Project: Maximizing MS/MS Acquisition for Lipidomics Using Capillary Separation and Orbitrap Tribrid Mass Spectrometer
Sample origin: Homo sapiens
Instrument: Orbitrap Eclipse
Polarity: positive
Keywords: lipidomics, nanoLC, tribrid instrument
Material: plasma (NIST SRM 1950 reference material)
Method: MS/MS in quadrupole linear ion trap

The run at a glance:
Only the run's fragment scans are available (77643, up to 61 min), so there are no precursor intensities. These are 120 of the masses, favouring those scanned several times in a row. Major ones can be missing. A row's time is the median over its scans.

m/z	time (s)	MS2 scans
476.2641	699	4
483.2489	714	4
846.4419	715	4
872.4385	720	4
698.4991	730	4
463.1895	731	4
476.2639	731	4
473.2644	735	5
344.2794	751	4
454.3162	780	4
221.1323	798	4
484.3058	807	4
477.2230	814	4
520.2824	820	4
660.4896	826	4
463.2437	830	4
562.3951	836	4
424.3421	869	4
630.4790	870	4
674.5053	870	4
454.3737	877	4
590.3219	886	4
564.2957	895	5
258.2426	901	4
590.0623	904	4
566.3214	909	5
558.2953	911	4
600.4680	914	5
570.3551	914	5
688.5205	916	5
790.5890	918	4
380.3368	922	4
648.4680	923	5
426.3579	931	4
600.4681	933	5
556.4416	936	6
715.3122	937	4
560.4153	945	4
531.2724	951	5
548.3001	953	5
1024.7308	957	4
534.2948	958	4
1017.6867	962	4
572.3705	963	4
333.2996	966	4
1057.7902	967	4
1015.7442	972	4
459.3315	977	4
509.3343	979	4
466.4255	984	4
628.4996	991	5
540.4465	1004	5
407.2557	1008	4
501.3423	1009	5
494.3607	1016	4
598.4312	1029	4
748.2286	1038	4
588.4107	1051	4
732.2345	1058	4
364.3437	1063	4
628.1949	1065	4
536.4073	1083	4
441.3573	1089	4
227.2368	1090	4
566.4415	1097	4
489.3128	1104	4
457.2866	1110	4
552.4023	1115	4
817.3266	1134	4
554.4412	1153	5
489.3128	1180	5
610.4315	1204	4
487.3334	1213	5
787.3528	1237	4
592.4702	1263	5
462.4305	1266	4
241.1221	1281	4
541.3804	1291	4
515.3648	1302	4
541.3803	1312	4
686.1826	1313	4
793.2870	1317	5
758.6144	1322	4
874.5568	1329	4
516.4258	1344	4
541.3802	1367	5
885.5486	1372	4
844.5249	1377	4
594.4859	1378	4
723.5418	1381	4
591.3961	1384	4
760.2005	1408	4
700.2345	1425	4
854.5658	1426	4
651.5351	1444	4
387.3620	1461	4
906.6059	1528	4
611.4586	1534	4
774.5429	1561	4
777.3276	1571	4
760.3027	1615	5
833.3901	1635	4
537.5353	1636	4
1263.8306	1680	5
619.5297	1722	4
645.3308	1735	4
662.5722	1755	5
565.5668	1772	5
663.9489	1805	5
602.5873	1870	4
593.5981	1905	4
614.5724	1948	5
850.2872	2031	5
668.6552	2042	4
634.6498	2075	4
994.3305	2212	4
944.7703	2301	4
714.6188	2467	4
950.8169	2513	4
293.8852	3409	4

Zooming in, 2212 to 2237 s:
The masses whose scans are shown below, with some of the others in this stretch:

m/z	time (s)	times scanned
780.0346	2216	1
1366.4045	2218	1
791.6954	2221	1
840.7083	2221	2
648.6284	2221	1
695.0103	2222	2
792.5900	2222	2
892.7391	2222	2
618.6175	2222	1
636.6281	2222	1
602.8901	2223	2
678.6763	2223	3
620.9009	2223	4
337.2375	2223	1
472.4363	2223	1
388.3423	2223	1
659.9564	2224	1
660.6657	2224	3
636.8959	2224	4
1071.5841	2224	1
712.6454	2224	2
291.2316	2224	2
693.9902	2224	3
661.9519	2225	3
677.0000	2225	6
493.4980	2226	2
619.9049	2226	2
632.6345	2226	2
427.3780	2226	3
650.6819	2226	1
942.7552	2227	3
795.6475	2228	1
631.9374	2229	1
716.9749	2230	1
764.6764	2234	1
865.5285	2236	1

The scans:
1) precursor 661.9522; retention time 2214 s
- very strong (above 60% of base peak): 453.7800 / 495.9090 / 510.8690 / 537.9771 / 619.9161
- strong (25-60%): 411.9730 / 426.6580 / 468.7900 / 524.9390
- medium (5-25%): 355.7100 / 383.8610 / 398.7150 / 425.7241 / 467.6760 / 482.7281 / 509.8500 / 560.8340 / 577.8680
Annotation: Reads as inorganic or metal-containing ion.

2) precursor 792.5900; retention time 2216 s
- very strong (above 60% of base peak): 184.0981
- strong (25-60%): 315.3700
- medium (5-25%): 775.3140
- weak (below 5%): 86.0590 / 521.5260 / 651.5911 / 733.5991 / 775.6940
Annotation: Composition C46H83NO7P+; not identified further. A better scan would help confirm this.

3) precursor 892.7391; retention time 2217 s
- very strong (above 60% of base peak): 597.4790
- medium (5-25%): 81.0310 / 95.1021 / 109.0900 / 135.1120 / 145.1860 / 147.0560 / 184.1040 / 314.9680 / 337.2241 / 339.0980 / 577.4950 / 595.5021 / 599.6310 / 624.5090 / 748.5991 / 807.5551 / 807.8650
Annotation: Ion formula probably C57H98NO6+.

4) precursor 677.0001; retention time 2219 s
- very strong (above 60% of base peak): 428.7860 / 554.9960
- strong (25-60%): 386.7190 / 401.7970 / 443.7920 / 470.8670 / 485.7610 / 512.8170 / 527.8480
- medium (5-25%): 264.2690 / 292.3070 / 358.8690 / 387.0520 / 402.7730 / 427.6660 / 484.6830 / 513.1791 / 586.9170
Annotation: Reads as inorganic or metal-containing ion.

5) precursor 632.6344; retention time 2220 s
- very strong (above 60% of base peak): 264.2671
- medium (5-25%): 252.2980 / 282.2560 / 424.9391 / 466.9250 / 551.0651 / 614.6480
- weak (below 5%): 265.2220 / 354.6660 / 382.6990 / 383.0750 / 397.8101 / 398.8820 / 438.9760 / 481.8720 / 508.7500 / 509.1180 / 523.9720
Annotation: [M+H-H2O]+ of Cer 18:1;O2/24:0, C42H83NO3 (rule-based lipid annotation). Double-bond positions are not determined.
Assigned peaks:
- 264.2671: C18H34N+

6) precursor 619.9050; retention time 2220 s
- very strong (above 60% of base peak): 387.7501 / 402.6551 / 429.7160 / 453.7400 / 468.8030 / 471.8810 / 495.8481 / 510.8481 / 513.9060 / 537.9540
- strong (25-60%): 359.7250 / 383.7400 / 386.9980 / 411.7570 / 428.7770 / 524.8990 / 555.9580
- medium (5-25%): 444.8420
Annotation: Reads as inorganic or metal-containing ion.

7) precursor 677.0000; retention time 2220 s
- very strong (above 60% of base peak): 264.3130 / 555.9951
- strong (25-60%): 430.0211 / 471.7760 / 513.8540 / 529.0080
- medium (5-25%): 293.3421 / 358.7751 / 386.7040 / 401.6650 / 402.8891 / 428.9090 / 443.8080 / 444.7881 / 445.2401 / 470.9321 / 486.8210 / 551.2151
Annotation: Reads as inorganic or metal-containing ion. A better scan would help confirm this.

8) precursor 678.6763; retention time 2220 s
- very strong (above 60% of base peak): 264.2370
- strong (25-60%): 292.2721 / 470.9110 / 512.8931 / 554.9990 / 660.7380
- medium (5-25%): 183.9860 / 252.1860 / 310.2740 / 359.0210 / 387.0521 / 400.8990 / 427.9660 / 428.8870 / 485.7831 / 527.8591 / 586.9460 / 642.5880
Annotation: Ion formula probably C44H88NO3+. Much of the strong signal is not assigned to this ion.

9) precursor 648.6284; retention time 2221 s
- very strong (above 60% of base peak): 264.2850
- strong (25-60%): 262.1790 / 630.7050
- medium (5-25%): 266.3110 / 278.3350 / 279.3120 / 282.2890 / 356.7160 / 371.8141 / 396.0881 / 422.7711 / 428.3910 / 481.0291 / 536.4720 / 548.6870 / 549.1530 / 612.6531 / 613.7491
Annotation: Ion formula probably C42H82NO3+.

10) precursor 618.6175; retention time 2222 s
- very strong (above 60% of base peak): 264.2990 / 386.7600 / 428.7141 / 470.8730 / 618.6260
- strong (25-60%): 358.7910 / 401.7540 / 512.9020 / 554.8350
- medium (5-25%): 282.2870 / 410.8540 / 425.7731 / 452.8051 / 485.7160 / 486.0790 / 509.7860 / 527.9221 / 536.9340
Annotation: Reads as inorganic or metal-containing ion.

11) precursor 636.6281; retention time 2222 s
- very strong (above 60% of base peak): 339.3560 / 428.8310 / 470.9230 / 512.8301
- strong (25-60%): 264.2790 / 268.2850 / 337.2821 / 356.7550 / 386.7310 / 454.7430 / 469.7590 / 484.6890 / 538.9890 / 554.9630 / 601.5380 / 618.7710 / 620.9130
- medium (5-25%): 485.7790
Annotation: Reads as inorganic or metal-containing ion.

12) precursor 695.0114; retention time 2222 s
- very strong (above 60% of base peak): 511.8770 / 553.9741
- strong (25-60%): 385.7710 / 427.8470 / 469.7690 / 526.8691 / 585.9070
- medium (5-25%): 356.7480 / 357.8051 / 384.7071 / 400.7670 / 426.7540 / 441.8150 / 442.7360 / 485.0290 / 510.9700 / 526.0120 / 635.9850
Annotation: Reads as inorganic or metal-containing ion.

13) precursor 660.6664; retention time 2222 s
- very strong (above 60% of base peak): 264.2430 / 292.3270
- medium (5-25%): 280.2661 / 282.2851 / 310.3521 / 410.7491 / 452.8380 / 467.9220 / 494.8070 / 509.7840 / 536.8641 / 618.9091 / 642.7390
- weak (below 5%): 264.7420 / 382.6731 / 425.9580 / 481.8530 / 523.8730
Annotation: A weak lead: Cer 44:1;O2, C44H87NO3, [M+H-H2O]+. Much of the strong signal is not assigned to this ion.

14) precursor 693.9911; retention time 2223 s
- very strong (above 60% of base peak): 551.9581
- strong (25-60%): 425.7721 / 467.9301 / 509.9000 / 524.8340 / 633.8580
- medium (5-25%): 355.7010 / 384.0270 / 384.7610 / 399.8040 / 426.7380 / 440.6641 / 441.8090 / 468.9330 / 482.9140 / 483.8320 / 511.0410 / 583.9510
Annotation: Reads as inorganic or metal-containing ion.

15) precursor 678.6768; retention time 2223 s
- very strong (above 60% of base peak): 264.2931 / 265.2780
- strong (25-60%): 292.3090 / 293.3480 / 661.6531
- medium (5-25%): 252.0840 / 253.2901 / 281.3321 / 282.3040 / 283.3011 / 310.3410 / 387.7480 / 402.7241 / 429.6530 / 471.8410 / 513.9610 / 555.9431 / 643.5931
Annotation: Composition C44H88NO3+; not identified further. A better scan would help confirm this. Much of the strong signal is not assigned to this ion.

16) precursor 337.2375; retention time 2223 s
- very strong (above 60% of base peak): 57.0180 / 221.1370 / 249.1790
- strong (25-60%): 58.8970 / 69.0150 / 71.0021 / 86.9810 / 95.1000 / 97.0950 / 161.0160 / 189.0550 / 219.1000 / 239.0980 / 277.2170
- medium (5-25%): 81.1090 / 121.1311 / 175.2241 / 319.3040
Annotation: Ion formula probably C20H33O4+. Much of the strong signal is not assigned to this ion.

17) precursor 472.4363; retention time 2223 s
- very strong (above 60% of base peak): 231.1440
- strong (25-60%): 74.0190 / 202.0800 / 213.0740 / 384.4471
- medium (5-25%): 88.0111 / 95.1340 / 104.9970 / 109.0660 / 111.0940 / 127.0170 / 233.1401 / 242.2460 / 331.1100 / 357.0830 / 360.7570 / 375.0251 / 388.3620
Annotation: Ion formula probably C28H58NO4+. Much of the strong signal is not assigned to this ion.

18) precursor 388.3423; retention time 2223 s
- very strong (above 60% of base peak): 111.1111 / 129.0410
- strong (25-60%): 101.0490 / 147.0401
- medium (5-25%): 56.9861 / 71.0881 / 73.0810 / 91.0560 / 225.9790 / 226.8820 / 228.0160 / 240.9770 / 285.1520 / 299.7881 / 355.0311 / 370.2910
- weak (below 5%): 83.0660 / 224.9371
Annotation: Ion formula probably C22H46NO4+. Much of the strong signal is not assigned to this ion.

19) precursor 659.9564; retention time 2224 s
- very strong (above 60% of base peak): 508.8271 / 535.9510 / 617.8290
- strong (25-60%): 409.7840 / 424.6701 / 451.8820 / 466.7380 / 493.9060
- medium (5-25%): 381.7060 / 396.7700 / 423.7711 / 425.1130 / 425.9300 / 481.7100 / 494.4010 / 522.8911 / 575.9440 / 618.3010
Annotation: Reads as inorganic or metal-containing ion.

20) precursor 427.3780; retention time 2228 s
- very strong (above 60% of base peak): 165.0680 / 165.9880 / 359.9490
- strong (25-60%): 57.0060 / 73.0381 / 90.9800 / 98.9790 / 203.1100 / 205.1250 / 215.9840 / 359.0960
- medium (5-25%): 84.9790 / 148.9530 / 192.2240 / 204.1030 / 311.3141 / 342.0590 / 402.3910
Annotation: Composition C26H51O4+; not identified further. A better scan would help confirm this. Much of the strong signal is not assigned to this ion.

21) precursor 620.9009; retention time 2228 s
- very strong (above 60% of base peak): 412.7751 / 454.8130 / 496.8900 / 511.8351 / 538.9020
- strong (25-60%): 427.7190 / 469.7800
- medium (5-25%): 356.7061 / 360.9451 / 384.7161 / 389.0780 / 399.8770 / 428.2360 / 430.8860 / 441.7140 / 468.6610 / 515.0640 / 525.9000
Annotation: Reads as inorganic or metal-containing ion.

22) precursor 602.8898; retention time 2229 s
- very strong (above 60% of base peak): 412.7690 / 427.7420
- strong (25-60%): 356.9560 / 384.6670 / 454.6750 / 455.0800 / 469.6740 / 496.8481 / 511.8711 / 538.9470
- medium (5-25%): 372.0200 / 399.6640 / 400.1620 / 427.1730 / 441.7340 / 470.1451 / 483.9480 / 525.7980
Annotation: Reads as inorganic or metal-containing ion.

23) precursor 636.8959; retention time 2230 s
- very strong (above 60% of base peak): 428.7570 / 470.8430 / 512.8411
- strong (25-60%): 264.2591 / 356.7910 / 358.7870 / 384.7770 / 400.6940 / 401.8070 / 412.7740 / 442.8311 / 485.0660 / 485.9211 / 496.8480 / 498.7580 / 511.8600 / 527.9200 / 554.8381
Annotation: Reads as inorganic or metal-containing ion.

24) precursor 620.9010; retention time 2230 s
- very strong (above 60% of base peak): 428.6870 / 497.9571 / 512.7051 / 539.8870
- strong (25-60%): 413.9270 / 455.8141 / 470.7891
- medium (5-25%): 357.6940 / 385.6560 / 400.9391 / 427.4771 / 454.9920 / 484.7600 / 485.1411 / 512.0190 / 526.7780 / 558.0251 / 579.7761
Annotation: Reads as inorganic or metal-containing ion.

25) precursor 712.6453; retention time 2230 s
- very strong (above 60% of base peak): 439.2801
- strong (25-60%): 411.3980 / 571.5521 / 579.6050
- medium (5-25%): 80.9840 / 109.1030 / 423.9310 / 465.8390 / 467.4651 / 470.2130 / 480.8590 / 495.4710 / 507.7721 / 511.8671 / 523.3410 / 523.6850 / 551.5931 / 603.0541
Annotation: Ion formula probably C43H86NO6+. Much of the strong signal is not assigned to this ion.

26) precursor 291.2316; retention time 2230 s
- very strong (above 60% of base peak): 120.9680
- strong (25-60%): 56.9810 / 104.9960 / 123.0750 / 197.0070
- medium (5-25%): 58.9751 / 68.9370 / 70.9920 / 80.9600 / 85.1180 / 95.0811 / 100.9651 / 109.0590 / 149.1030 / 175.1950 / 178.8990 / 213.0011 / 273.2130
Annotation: Ion formula probably C19H31O2+. Much of the strong signal is not assigned to this ion.

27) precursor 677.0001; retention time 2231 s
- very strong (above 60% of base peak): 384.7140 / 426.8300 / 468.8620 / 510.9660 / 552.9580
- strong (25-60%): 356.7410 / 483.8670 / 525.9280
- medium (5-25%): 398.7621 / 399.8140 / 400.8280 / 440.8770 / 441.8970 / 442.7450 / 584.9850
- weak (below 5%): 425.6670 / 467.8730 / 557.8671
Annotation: Reads as inorganic or metal-containing ion.

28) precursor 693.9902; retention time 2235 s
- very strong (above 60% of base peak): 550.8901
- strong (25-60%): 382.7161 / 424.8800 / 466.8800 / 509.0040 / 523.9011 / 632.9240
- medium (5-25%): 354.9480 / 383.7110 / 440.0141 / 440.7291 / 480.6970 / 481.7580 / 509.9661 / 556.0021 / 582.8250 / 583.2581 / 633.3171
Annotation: Reads as inorganic or metal-containing ion.

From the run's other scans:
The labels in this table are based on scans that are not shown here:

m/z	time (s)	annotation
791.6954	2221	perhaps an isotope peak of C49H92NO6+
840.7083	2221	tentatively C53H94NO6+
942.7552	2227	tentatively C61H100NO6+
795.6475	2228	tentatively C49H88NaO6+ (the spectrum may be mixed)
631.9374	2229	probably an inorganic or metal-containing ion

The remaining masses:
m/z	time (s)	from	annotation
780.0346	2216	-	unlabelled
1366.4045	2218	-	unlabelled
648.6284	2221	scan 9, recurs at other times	tentatively C42H82NO3+ (perhaps background, or a peak's tail)
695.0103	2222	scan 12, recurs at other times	probably an inorganic or metal-containing ion (perhaps background, or a peak's tail)
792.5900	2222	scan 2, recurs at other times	probably C46H83NO7P+ (perhaps background, or a peak's tail)
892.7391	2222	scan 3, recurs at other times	tentatively C57H98NO6+ (perhaps background, or a peak's tail)
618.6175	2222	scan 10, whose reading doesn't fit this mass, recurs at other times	unlabelled (perhaps background, or a peak's tail)
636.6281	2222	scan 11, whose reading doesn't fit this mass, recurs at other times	unlabelled (perhaps background, or a peak's tail)
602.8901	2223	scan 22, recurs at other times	probably an inorganic or metal-containing ion (perhaps background, or a peak's tail)
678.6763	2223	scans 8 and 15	tentatively C44H88NO3+ (the spectrum may be mixed)
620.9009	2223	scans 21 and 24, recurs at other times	probably an inorganic or metal-containing ion (perhaps background, or a peak's tail)
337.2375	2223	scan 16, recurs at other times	tentatively C20H33O4+ (the spectrum may be mixed) (perhaps background, or a peak's tail)
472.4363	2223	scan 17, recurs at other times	tentatively C28H58NO4+ (the spectrum may be mixed) (perhaps background, or a peak's tail)
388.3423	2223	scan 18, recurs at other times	tentatively C22H46NO4+ (the spectrum may be mixed) (perhaps background, or a peak's tail)
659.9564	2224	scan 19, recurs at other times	probably an inorganic or metal-containing ion (perhaps background, or a peak's tail)
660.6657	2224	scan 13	tentatively Cer 44:1;O2, C44H87NO3 [M+H-H2O]+ (the spectrum may be mixed)
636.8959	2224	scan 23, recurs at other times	probably an inorganic or metal-containing ion (perhaps background, or a peak's tail)
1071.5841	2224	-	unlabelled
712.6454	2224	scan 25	tentatively C43H86NO6+ (the spectrum may be mixed)
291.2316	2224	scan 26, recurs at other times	tentatively C19H31O2+ (the spectrum may be mixed) (perhaps background, or a peak's tail)
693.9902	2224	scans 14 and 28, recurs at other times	probably an inorganic or metal-containing ion (perhaps background, or a peak's tail)
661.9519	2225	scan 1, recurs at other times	probably an inorganic or metal-containing ion (perhaps background, or a peak's tail)
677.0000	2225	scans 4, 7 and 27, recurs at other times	probably an inorganic or metal-containing ion (perhaps background, or a peak's tail)
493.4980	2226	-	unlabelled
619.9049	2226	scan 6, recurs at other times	probably an inorganic or metal-containing ion (perhaps background, or a peak's tail)
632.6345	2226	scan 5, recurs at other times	Cer 18:1;O2/24:0, C42H83NO3 [M+H-H2O]+ (perhaps background, or a peak's tail)
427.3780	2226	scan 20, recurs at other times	probably C26H51O4+ (the spectrum may be mixed) (perhaps background, or a peak's tail)
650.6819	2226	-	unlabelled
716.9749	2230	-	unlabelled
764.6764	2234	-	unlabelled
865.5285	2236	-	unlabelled